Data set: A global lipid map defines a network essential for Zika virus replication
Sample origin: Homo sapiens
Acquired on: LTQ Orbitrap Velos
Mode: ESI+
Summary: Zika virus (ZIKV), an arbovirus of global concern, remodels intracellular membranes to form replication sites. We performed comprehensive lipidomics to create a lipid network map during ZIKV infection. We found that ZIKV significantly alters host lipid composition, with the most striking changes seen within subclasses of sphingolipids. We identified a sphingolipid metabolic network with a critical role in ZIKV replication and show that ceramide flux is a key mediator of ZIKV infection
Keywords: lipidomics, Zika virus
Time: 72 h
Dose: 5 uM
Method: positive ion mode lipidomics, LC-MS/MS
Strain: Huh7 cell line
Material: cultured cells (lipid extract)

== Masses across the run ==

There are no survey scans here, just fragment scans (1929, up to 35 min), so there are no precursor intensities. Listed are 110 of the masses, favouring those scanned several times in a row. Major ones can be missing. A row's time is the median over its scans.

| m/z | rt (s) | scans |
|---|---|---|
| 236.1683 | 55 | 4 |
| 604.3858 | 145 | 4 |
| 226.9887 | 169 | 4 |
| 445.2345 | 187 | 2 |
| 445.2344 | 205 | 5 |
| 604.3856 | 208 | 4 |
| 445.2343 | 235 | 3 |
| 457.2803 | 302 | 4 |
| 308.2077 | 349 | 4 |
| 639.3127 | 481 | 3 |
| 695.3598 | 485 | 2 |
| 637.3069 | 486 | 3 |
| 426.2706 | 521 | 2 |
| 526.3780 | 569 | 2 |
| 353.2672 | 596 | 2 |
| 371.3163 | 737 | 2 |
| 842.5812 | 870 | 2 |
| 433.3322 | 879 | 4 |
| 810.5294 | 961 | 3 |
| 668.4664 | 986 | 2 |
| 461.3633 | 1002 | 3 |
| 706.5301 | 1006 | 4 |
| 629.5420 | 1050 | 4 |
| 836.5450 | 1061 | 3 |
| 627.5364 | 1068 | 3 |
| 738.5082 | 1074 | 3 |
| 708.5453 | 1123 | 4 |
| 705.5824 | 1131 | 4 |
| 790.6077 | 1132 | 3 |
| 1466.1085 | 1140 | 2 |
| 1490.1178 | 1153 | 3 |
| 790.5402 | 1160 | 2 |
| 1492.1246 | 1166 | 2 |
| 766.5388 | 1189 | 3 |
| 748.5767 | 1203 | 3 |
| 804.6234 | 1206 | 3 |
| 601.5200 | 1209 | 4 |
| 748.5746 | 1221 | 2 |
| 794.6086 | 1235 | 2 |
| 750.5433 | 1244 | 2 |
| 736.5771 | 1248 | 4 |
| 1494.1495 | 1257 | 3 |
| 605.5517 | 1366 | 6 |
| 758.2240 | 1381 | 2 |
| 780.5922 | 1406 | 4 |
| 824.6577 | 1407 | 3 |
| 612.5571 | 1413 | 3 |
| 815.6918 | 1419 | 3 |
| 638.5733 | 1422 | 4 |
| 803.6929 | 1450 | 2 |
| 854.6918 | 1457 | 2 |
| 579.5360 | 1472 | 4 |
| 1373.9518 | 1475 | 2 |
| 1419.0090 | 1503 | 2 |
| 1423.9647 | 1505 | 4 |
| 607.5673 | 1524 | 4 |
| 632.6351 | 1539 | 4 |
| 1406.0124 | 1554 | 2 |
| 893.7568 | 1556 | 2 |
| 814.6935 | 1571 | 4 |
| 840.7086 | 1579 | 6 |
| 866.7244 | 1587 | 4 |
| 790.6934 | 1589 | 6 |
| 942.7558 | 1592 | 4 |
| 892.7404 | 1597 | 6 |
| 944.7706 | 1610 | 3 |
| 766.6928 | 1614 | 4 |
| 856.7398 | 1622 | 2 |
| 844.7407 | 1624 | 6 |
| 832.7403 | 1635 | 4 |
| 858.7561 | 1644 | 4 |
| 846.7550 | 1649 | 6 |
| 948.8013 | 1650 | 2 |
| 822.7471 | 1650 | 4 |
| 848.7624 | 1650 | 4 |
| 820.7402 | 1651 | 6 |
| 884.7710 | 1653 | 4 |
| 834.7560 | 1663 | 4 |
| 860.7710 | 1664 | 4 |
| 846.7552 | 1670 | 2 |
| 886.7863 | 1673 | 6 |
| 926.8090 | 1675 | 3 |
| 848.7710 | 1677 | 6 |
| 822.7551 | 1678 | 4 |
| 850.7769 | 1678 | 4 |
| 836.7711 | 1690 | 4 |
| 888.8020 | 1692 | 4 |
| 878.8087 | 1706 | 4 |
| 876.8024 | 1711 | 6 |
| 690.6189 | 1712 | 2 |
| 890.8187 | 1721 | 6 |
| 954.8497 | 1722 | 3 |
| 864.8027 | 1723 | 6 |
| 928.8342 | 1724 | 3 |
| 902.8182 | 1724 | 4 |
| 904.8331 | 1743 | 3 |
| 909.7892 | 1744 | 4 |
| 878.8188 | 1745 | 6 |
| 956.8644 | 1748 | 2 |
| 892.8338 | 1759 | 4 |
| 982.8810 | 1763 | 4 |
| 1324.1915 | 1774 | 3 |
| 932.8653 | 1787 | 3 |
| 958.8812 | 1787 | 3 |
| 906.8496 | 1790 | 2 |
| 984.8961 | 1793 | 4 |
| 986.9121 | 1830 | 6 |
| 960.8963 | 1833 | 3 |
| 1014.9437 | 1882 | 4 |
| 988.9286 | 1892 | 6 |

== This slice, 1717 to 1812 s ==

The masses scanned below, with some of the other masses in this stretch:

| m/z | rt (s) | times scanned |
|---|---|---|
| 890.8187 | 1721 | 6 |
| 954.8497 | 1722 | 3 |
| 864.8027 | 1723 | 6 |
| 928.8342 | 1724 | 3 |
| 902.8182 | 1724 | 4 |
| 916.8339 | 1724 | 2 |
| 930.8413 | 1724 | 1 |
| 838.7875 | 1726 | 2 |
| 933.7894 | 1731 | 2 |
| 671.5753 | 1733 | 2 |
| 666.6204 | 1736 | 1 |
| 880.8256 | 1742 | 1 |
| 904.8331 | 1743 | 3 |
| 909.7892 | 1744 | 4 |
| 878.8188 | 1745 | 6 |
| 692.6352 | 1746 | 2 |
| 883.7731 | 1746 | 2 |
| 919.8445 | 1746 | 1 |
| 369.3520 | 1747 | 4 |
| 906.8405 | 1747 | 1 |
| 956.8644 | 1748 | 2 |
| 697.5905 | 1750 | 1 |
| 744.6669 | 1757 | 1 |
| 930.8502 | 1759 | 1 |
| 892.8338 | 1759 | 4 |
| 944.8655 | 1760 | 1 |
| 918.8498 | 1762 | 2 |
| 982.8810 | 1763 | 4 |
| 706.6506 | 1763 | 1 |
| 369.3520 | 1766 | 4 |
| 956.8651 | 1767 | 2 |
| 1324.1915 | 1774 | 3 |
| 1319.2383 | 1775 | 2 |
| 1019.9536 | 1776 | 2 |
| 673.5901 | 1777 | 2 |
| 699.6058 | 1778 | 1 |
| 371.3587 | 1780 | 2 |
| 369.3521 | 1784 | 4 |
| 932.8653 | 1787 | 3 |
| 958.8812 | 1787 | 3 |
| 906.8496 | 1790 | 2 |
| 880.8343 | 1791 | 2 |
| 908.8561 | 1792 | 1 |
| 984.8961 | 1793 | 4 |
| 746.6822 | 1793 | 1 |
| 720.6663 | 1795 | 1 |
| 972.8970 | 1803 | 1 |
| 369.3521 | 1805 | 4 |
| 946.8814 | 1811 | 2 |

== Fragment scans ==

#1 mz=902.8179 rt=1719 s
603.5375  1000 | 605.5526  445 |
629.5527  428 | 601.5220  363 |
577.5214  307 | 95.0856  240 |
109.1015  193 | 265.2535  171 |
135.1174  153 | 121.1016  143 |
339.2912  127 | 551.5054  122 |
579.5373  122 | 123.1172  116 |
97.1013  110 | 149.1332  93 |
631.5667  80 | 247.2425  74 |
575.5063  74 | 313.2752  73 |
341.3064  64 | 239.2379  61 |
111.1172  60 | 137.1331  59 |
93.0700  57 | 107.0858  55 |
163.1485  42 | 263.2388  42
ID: triacylglycerol; TG 54:3; C57H104O6; [M+NH4]+.
Annotated peaks:
  93.0700 C7H9+
  95.0856 C7H11+
  97.1013 C7H13+
  107.0858 C8H11+
  109.1015 C8H13+
  111.1172 C8H15+
  121.1016 C9H13+
  123.1172 C9H15+
  135.1174 C10H15+
  137.1331 C10H17+
  149.1332 C11H17+
  163.1485 C12H19+
  239.2379 C16H31O+
  247.2425 C18H31+
  263.2388 C18H31O+
  265.2535 C18H33O+
  313.2752 C19H37O3+
  339.2912 C21H39O3+
  341.3064 C21H41O3+
  551.5054 C35H67O4+
  575.5063 C37H67O4+
  577.5214 C37H69O4+
  579.5373 C37H71O4+
  601.5220 C39H69O4+
  603.5375 C39H71O4+
  605.5526 C39H73O4+
  629.5527 C41H73O4+
  631.5667 C41H75O4+

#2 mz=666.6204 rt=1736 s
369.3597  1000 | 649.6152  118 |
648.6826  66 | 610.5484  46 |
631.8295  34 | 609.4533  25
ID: Ion formula C45H80NO2+; adduct and structure open. Class: Steroids and steroid derivatives.
Annotated peaks:
  649.6152 C45H79NO+•

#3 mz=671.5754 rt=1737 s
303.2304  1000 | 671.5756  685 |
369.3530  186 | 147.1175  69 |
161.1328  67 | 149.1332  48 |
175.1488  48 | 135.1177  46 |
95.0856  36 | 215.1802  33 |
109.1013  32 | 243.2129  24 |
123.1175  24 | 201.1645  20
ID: Lipid CE 18:2 (C45H76O2, [M+Na]+); chains and positions are not fixed.
Annotated peaks:
  135.1177 C10H15+
  147.1175 C11H15+
  149.1332 C11H17+
  161.1328 C12H17+
  175.1488 C13H19+
  303.2304 C18H32NaO2+
  369.3530 C27H45+
  671.5756 precursor

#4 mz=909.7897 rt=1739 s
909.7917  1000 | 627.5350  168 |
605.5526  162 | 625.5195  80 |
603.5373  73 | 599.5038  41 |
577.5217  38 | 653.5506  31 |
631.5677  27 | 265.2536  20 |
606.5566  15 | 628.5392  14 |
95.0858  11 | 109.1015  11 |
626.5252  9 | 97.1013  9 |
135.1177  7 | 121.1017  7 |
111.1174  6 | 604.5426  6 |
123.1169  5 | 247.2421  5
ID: Ion C57H106NaO6+, likely [M+Na]+ of C57H106O6; structure open. Class: Glycerolipids.
Annotated peaks:
  95.0858 C7H11+
  97.1013 C7H13+
  109.1015 C8H13+
  135.1177 C10H15+
  265.2536 C18H33O+
  577.5217 C37H69O4+
  603.5373 C39H71O4+
  625.5195 C39H70NaO4+
  653.5506 C41H74NaO4+
  909.7917 precursor

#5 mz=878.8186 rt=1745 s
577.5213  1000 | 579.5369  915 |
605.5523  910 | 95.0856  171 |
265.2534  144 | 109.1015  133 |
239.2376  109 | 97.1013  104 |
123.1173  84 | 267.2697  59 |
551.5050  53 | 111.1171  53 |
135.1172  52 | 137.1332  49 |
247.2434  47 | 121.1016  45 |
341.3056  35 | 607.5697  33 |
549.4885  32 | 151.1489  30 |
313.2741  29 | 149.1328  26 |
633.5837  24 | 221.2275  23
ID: Level 3: TG 52:1 | C55H104O6 | [M+NH4]+.
Annotated peaks:
  95.0856 C7H11+
  97.1013 C7H13+
  109.1015 C8H13+
  111.1171 C8H15+
  121.1016 C9H13+
  123.1173 C9H15+
  135.1172 C10H15+
  137.1332 C10H17+
  239.2376 C16H31O+
  247.2434 C18H31+
  265.2534 C18H33O+
  267.2697 C18H35O+
  551.5050 C35H67O4+
  577.5213 C37H69O4+
  579.5369 C37H71O4+
  605.5523 C39H73O4+

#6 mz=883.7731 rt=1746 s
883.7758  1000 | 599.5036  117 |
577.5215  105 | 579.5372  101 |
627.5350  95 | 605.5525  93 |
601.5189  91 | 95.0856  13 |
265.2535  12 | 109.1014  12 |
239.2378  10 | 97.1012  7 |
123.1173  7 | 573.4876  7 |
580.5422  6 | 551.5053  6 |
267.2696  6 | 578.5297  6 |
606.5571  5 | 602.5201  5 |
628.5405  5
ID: Appears at about the same time as scan 5, and the two masses fit one molecule, C55H104O6, as [M+NH4]+ there and [M+Na]+ here. The ion is then C55H104NaO6+.
Annotated peaks:
  95.0856 C7H11+
  97.1012 C7H13+
  109.1014 C8H13+
  123.1173 C9H15+
  239.2378 C16H31O+
  265.2535 C18H33O+
  267.2696 C18H35O+
  577.5215 C37H69O4+
  579.5372 C37H71O4+
  599.5036 C37H68NaO4+
  627.5350 C39H72NaO4+
  883.7758 precursor

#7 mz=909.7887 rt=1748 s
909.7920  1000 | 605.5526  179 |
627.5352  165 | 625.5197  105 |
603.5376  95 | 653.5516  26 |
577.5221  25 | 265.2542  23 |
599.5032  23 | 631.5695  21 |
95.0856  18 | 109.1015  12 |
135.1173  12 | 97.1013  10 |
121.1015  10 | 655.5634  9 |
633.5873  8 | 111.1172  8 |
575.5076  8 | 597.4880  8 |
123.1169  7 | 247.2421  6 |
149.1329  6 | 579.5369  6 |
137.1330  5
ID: Ion C57H106NaO6+, likely [M+Na]+ of C57H106O6; structure open. Class: Glycerolipids.
Annotated peaks:
  95.0856 C7H11+
  97.1013 C7H13+
  109.1015 C8H13+
  111.1172 C8H15+
  121.1015 C9H13+
  135.1173 C10H15+
  265.2542 C18H33O+
  575.5076 C37H67O4+
  577.5221 C37H69O4+
  597.4880 C37H66NaO4+
  603.5376 C39H71O4+
  625.5197 C39H70NaO4+
  631.5695 C41H75O4+
  653.5516 C41H74NaO4+
  655.5634 C41H76NaO4+
  909.7920 precursor

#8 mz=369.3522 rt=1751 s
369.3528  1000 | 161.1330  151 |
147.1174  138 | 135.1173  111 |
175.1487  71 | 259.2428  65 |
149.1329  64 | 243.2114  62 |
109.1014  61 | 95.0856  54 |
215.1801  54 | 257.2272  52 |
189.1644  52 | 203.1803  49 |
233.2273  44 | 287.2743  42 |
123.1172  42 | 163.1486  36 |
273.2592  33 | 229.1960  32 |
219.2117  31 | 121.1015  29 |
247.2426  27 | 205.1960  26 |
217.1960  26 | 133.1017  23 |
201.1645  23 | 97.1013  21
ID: Ion formula C27H45+; adduct and structure open. Class: Steroids and steroid derivatives.
Annotated peaks:
  95.0856 C7H11+
  97.1013 C7H13+
  109.1014 C8H13+
  121.1015 C9H13+
  123.1172 C9H15+
  133.1017 C10H13+
  135.1173 C10H15+
  147.1174 C11H15+
  149.1329 C11H17+
  161.1330 C12H17+
  163.1486 C12H19+
  175.1487 C13H19+ loss of C14H26
  189.1644 C14H21+ loss of C13H24
  201.1645 C15H21+ loss of C12H24
  203.1803 C15H23+ loss of C12H22
  205.1960 C15H25+ loss of C12H20
  215.1801 C16H23+ loss of C11H22
  217.1960 C16H25+ loss of C11H20
  219.2117 C16H27+ loss of C11H18
  229.1960 C17H25+ loss of C10H20
  233.2273 C17H29+ loss of C10H16
  243.2114 C18H27+ loss of C9H18
  247.2426 C18H31+ loss of C9H14
  257.2272 C19H29+ loss of C8H16
  259.2428 C19H31+ loss of C8H14
  273.2592 C20H33+ loss of C7H12
  287.2743 C21H35+ loss of C6H10
  369.3528 precursor

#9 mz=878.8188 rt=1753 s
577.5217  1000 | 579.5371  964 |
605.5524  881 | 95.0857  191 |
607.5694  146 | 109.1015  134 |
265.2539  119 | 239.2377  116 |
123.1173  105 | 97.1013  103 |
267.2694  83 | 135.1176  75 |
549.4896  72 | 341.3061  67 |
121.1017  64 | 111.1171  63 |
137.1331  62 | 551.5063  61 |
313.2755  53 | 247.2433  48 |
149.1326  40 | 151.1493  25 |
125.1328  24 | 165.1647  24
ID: Level 3: TG 52:1 | C55H104O6 | [M+NH4]+.
Annotated peaks:
  95.0857 C7H11+
  97.1013 C7H13+
  109.1015 C8H13+
  111.1171 C8H15+
  121.1017 C9H13+
  123.1173 C9H15+
  135.1176 C10H15+
  137.1331 C10H17+
  149.1326 C11H17+
  239.2377 C16H31O+
  247.2433 C18H31+
  265.2539 C18H33O+
  267.2694 C18H35O+
  313.2755 C19H37O3+
  341.3061 C21H41O3+
  549.4896 C35H65O4+
  551.5063 C35H67O4+
  577.5217 C37H69O4+
  579.5371 C37H71O4+
  605.5524 C39H73O4+
  607.5694 C39H75O4+

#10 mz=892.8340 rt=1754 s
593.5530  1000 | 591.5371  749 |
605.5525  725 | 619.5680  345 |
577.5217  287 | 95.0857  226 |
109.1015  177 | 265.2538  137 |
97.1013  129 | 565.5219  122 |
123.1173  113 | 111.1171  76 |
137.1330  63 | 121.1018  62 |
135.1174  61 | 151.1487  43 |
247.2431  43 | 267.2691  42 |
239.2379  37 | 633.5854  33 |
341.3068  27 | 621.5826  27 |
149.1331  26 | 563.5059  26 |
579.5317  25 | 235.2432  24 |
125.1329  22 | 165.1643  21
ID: Lipid: TG 53:1 (C56H106O6, [M+NH4]+).
Annotated peaks:
  95.0857 C7H11+
  97.1013 C7H13+
  109.1015 C8H13+
  111.1171 C8H15+
  121.1018 C9H13+
  123.1173 C9H15+
  135.1174 C10H15+
  137.1330 C10H17+
  151.1487 C11H19+
  247.2431 C18H31+
  265.2538 C18H33O+
  267.2691 C18H35O+
  565.5219 C36H69O4+
  577.5217 C37H69O4+
  591.5371 C38H71O4+
  593.5530 C38H73O4+
  605.5525 C39H73O4+
  619.5680 C40H75O4+

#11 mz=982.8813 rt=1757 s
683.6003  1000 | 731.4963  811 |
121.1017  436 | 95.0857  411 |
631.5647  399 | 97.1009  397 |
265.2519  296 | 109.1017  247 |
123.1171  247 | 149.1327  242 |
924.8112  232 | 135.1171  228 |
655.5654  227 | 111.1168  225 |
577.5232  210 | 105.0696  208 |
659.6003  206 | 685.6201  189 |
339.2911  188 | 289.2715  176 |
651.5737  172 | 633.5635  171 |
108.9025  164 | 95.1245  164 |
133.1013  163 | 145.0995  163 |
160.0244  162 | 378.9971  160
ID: Ion formula C63H116NO6+; adduct and structure open. Class: Glycerolipids.
Annotated peaks:
  95.0857 C7H11+
  97.1009 C7H13+
  105.0696 C8H9+
  109.1017 C8H13+
  111.1168 C8H15+
  121.1017 C9H13+
  123.1171 C9H15+
  133.1013 C10H13+
  135.1171 C10H15+
  149.1327 C11H17+
  160.0244 C5H6NO5+
  339.2911 C21H39O3+
  651.5737 C44H75O3+
  655.5654 C43H75O4+
  659.6003 C43H79O4+
  683.6003 C45H79O4+

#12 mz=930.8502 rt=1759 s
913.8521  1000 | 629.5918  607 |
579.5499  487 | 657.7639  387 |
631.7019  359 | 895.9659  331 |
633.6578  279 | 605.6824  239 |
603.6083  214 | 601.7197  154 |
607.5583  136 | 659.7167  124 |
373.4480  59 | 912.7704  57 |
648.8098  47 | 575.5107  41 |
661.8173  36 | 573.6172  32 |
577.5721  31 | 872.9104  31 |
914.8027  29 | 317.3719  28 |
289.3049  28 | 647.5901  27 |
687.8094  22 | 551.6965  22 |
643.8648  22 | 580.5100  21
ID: Ion formula C59H112NO6+; adduct and structure open. Class: Glycerolipids.
Annotated peaks:
  603.6083 C41H79O2+
  629.5918 C42H77O3+
  633.6578 C43H85O2+
  913.8521 C59H111NO5+•

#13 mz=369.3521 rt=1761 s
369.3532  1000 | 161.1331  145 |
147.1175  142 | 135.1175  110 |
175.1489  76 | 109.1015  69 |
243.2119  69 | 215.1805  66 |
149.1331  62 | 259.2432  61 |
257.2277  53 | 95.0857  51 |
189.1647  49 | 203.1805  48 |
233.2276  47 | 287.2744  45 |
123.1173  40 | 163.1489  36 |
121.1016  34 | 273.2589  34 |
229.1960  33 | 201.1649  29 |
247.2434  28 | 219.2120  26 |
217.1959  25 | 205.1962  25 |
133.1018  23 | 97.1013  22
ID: Ion formula C27H45+; adduct and structure open. Class: Steroids and steroid derivatives.
Annotated peaks:
  95.0857 C7H11+
  97.1013 C7H13+
  109.1015 C8H13+
  121.1016 C9H13+
  123.1173 C9H15+
  133.1018 C10H13+
  135.1175 C10H15+
  147.1175 C11H15+
  149.1331 C11H17+
  161.1331 C12H17+
  163.1489 C12H19+
  175.1489 C13H19+ loss of C14H26
  189.1647 C14H21+ loss of C13H24
  201.1649 C15H21+ loss of C12H24
  203.1805 C15H23+ loss of C12H22
  205.1962 C15H25+ loss of C12H20
  215.1805 C16H23+ loss of C11H22
  217.1959 C16H25+ loss of C11H20
  219.2120 C16H27+ loss of C11H18
  229.1960 C17H25+ loss of C10H20
  233.2276 C17H29+ loss of C10H16
  243.2119 C18H27+ loss of C9H18
  247.2434 C18H31+ loss of C9H14
  257.2277 C19H29+ loss of C8H16
  259.2432 C19H31+ loss of C8H14
  273.2589 C20H33+ loss of C7H12
  287.2744 C21H35+ loss of C6H10
  369.3532 precursor

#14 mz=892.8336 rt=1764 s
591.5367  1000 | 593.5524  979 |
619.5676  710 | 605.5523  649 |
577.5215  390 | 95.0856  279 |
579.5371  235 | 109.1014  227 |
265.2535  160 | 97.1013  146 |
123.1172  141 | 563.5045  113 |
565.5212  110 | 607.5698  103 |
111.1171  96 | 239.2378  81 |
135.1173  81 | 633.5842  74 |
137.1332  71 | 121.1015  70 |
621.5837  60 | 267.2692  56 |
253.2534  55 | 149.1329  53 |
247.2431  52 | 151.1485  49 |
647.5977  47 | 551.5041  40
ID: triacylglycerol; TG 53:1; C56H106O6; [M+NH4]+.
Annotated peaks:
  95.0856 C7H11+
  97.1013 C7H13+
  109.1014 C8H13+
  111.1171 C8H15+
  121.1015 C9H13+
  123.1172 C9H15+
  135.1173 C10H15+
  137.1332 C10H17+
  149.1329 C11H17+
  151.1485 C11H19+
  239.2378 C16H31O+
  247.2431 C18H31+
  253.2534 C17H33O+
  265.2535 C18H33O+
  267.2692 C18H35O+
  551.5041 C35H67O4+
  563.5045 C36H67O4+
  565.5212 C36H69O4+
  577.5215 C37H69O4+
  579.5371 C37H71O4+
  591.5367 C38H71O4+
  593.5524 C38H73O4+
  605.5523 C39H73O4+
  607.5698 C39H75O4+
  619.5676 C40H75O4+
  621.5837 C40H77O4+
  633.5842 C41H77O4+
  647.5977 C42H79O4+

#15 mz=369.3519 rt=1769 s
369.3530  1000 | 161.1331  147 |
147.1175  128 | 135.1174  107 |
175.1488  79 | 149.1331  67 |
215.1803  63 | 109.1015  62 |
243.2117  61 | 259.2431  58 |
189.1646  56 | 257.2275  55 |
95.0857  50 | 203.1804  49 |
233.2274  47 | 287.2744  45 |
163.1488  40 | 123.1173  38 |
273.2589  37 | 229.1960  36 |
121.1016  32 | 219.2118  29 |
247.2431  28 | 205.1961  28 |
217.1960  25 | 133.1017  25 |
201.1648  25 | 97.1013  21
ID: Ion formula C27H45+; adduct and structure open. Class: Steroids and steroid derivatives.
Annotated peaks:
  95.0857 C7H11+
  97.1013 C7H13+
  109.1015 C8H13+
  121.1016 C9H13+
  123.1173 C9H15+
  133.1017 C10H13+
  135.1174 C10H15+
  147.1175 C11H15+
  149.1331 C11H17+
  161.1331 C12H17+
  163.1488 C12H19+
  175.1488 C13H19+ loss of C14H26
  189.1646 C14H21+ loss of C13H24
  201.1648 C15H21+ loss of C12H24
  203.1804 C15H23+ loss of C12H22
  205.1961 C15H25+ loss of C12H20
  215.1803 C16H23+ loss of C11H22
  217.1960 C16H25+ loss of C11H20
  219.2118 C16H27+ loss of C11H18
  229.1960 C17H25+ loss of C10H20
  233.2274 C17H29+ loss of C10H16
  243.2117 C18H27+ loss of C9H18
  247.2431 C18H31+ loss of C9H14
  257.2275 C19H29+ loss of C8H16
  259.2431 C19H31+ loss of C8H14
  273.2589 C20H33+ loss of C7H12
  287.2744 C21H35+ loss of C6H10
  369.3530 precursor

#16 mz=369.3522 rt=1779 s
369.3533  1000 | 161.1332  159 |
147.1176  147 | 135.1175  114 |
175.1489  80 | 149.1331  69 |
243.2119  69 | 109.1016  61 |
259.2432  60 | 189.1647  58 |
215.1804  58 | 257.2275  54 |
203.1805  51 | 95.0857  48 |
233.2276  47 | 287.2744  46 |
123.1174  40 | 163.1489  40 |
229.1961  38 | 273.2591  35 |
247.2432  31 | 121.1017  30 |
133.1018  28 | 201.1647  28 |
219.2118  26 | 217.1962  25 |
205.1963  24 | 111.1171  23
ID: Ion formula C27H45+; adduct and structure open. Class: Steroids and steroid derivatives.
Annotated peaks:
  95.0857 C7H11+
  109.1016 C8H13+
  111.1171 C8H15+
  121.1017 C9H13+
  123.1174 C9H15+
  133.1018 C10H13+
  135.1175 C10H15+
  147.1176 C11H15+
  149.1331 C11H17+
  161.1332 C12H17+
  163.1489 C12H19+
  175.1489 C13H19+ loss of C14H26
  189.1647 C14H21+ loss of C13H24
  201.1647 C15H21+ loss of C12H24
  203.1805 C15H23+ loss of C12H22
  205.1963 C15H25+ loss of C12H20
  215.1804 C16H23+ loss of C11H22
  217.1962 C16H25+ loss of C11H20
  219.2118 C16H27+ loss of C11H18
  229.1961 C17H25+ loss of C10H20
  233.2276 C17H29+ loss of C10H16
  243.2119 C18H27+ loss of C9H18
  247.2432 C18H31+ loss of C9H14
  257.2275 C19H29+ loss of C8H16
  259.2432 C19H31+ loss of C8H14
  273.2591 C20H33+ loss of C7H12
  287.2744 C21H35+ loss of C6H10
  369.3533 precursor

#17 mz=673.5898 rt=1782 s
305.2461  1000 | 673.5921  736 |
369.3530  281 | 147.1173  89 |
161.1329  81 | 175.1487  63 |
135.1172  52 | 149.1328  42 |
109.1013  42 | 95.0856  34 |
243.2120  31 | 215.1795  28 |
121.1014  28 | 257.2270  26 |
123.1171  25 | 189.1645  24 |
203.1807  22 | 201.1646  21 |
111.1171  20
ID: Ion C45H78NaO2+, likely [M+Na]+ of C45H78O2; structure open. Class: Steroids and steroid derivatives.
Annotated peaks:
  109.1013 C8H13+
  135.1172 C10H15+
  147.1173 C11H15+
  149.1328 C11H17+
  161.1329 C12H17+
  175.1487 C13H19+
  305.2461 C18H34NaO2+
  369.3530 C27H45+
  673.5921 precursor

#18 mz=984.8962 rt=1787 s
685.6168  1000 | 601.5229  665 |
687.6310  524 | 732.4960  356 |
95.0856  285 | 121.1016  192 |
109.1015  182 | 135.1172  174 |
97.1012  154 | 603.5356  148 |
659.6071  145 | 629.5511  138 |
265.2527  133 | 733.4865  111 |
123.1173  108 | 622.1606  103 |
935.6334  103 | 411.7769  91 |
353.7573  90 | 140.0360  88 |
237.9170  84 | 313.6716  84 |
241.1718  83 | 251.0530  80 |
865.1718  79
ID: Lipid: TG 60:4 (C63H114O6, [M+NH4]+).
Annotated peaks:
  95.0856 C7H11+
  97.1012 C7H13+
  109.1015 C8H13+
  121.1016 C9H13+
  123.1173 C9H15+
  135.1172 C10H15+
  265.2527 C18H33O+
  601.5229 C39H69O4+
  603.5356 C39H71O4+
  629.5511 C41H73O4+
  685.6168 C45H81O4+
  687.6310 C45H83O4+

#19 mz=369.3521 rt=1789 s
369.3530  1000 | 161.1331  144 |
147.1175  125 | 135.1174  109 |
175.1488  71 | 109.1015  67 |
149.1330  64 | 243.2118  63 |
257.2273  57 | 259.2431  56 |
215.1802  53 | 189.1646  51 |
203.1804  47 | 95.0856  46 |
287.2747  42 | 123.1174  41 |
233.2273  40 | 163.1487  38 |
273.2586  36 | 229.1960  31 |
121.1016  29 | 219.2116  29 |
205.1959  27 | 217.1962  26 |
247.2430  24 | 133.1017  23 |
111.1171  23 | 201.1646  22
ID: Ion formula C27H45+; adduct and structure open. Class: Steroids and steroid derivatives.
Annotated peaks:
  95.0856 C7H11+
  109.1015 C8H13+
  111.1171 C8H15+
  121.1016 C9H13+
  123.1174 C9H15+
  133.1017 C10H13+
  135.1174 C10H15+
  147.1175 C11H15+
  149.1330 C11H17+
  161.1331 C12H17+
  163.1487 C12H19+
  175.1488 C13H19+ loss of C14H26
  189.1646 C14H21+ loss of C13H24
  201.1646 C15H21+ loss of C12H24
  203.1804 C15H23+ loss of C12H22
  205.1959 C15H25+ loss of C12H20
  215.1802 C16H23+ loss of C11H22
  217.1962 C16H25+ loss of C11H20
  219.2116 C16H27+ loss of C11H18
  229.1960 C17H25+ loss of C10H20
  233.2273 C17H29+ loss of C10H16
  243.2118 C18H27+ loss of C9H18
  247.2430 C18H31+ loss of C9H14
  257.2273 C19H29+ loss of C8H16
  259.2431 C19H31+ loss of C8H14
  273.2586 C20H33+ loss of C7H12
  287.2747 C21H35+ loss of C6H10
  369.3530 precursor

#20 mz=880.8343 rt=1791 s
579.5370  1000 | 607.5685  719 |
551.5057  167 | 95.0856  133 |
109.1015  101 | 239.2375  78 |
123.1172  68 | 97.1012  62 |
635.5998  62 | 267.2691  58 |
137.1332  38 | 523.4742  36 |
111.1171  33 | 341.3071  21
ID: Level 3: TG 52:0 | C55H106O6 | [M+NH4]+.
Annotated peaks:
  95.0856 C7H11+
  97.1012 C7H13+
  109.1015 C8H13+
  123.1172 C9H15+
  239.2375 C16H31O+
  267.2691 C18H35O+
  551.5057 C35H67O4+
  579.5370 C37H71O4+
  607.5685 C39H75O4+
  635.5998 C41H79O4+

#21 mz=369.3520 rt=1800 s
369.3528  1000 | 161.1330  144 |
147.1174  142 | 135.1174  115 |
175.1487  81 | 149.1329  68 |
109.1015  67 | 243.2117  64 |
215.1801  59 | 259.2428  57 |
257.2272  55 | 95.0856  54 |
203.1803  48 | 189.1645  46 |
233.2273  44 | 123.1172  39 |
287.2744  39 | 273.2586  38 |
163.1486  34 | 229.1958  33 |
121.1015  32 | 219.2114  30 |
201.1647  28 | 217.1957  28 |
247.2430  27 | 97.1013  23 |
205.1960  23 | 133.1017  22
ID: Ion formula C27H45+; adduct and structure open. Class: Steroids and steroid derivatives.
Annotated peaks:
  95.0856 C7H11+
  97.1013 C7H13+
  109.1015 C8H13+
  121.1015 C9H13+
  123.1172 C9H15+
  133.1017 C10H13+
  135.1174 C10H15+
  147.1174 C11H15+
  149.1329 C11H17+
  161.1330 C12H17+
  163.1486 C12H19+
  175.1487 C13H19+ loss of C14H26
  189.1645 C14H21+ loss of C13H24
  201.1647 C15H21+ loss of C12H24
  203.1803 C15H23+ loss of C12H22
  205.1960 C15H25+ loss of C12H20
  215.1801 C16H23+ loss of C11H22
  217.1957 C16H25+ loss of C11H20
  219.2114 C16H27+ loss of C11H18
  229.1958 C17H25+ loss of C10H20
  233.2273 C17H29+ loss of C10H16
  243.2117 C18H27+ loss of C9H18
  247.2430 C18H31+ loss of C9H14
  257.2272 C19H29+ loss of C8H16
  259.2428 C19H31+ loss of C8H14
  273.2586 C20H33+ loss of C7H12
  287.2744 C21H35+ loss of C6H10
  369.3528 precursor

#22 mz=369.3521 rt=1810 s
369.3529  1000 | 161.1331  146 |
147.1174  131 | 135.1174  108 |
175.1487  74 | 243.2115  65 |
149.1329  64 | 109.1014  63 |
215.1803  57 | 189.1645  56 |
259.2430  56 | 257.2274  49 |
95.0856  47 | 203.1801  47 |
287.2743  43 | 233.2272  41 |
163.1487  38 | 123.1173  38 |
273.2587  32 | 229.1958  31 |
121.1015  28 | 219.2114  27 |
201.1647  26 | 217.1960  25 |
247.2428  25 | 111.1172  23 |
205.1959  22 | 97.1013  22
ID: Ion formula C27H45+; adduct and structure open. Class: Steroids and steroid derivatives.
Annotated peaks:
  95.0856 C7H11+
  97.1013 C7H13+
  109.1014 C8H13+
  111.1172 C8H15+
  121.1015 C9H13+
  123.1173 C9H15+
  135.1174 C10H15+
  147.1174 C11H15+
  149.1329 C11H17+
  161.1331 C12H17+
  163.1487 C12H19+
  175.1487 C13H19+ loss of C14H26
  189.1645 C14H21+ loss of C13H24
  201.1647 C15H21+ loss of C12H24
  203.1801 C15H23+ loss of C12H22
  205.1959 C15H25+ loss of C12H20
  215.1803 C16H23+ loss of C11H22
  217.1960 C16H25+ loss of C11H20
  219.2114 C16H27+ loss of C11H18
  229.1958 C17H25+ loss of C10H20
  233.2272 C17H29+ loss of C10H16
  243.2115 C18H27+ loss of C9H18
  247.2428 C18H31+ loss of C9H14
  257.2274 C19H29+ loss of C8H16
  259.2430 C19H31+ loss of C8H14
  273.2587 C20H33+ loss of C7H12
  287.2743 C21H35+ loss of C6H10
  369.3529 precursor

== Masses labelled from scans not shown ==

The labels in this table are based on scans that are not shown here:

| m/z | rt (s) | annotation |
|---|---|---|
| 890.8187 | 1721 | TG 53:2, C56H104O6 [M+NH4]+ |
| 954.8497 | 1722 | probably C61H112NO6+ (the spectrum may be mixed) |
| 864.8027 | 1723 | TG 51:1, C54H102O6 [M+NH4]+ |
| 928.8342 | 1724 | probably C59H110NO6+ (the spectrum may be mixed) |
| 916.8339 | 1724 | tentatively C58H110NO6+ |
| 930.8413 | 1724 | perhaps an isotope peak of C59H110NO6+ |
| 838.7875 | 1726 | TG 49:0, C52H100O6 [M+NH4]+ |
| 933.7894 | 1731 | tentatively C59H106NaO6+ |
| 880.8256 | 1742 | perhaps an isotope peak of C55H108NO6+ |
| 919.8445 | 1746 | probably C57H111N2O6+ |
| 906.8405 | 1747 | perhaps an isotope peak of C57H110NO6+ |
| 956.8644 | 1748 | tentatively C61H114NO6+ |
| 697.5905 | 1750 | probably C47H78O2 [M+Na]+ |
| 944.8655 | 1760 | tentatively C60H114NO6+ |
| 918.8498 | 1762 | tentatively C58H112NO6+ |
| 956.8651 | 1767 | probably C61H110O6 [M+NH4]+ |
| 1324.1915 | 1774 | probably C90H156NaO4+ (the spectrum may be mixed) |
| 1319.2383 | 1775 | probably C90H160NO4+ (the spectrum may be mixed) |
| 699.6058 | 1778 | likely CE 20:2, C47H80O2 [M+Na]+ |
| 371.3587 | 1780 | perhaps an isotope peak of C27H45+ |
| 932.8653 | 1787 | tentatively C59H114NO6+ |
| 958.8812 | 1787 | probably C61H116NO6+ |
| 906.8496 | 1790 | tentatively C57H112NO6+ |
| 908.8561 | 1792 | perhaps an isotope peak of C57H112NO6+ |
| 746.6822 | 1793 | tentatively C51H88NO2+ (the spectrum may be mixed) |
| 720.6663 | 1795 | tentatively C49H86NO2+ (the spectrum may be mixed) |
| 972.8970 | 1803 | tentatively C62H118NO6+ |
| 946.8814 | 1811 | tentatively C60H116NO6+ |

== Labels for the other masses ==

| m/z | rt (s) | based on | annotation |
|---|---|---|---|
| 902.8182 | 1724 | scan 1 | TG 54:3, C57H104O6 [M+NH4]+ |
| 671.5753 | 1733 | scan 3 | CE 18:2, C45H76O2 [M+Na]+ |
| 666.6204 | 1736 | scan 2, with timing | probably [M+NH4]+ of the molecule that gives 671.5753 (CE 18:2) |
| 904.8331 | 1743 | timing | probably [M+NH4]+ of the molecule that gives 909.7892 (C57H106O6) |
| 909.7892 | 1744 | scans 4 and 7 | probably C57H106O6 [M+Na]+ |
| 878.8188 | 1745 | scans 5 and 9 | TG 52:1, C55H104O6 [M+NH4]+ |
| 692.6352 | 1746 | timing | probably [M+NH4]+ of the molecule that gives 697.5905 (C47H78O2) |
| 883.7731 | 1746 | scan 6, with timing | probably [M+Na]+ of the molecule that gives 878.8188 (TG 52:1) |
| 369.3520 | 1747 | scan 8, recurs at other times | C27H45+ (perhaps background, or a peak's tail) |
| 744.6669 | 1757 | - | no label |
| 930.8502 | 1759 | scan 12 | C59H112NO6+ |
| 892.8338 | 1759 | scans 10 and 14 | TG 53:1, C56H106O6 [M+NH4]+ |
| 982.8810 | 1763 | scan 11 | C63H116NO6+ |
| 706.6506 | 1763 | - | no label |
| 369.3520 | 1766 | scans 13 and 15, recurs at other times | C27H45+ (perhaps background, or a peak's tail) |
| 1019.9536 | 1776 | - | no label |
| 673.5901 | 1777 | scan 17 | probably C45H78O2 [M+Na]+ |
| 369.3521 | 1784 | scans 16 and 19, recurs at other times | C27H45+ (perhaps background, or a peak's tail) |
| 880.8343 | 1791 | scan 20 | TG 52:0, C55H106O6 [M+NH4]+ |
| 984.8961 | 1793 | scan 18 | TG 60:4, C63H114O6 [M+NH4]+ |
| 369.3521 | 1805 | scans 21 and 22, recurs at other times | C27H45+ (perhaps background, or a peak's tail) |

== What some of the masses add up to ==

- At 1733 s, 2 masses probably come from one molecule, CE 18:2 (C45H76O2): 671.5753 [M+Na]+ and 666.6204 [M+NH4]+.
- At 1744 s, 2 masses probably come from one molecule, C57H106O6: 909.7892 [M+Na]+ and 904.8331 [M+NH4]+.
- At 1745 s, 2 masses probably come from one molecule, TG 52:1 (C55H104O6): 878.8188 [M+NH4]+ and 883.7731 [M+Na]+.
- At 1750 s, 2 masses probably come from one molecule, C47H78O2: 697.5905 [M+Na]+ and 692.6352 [M+NH4]+.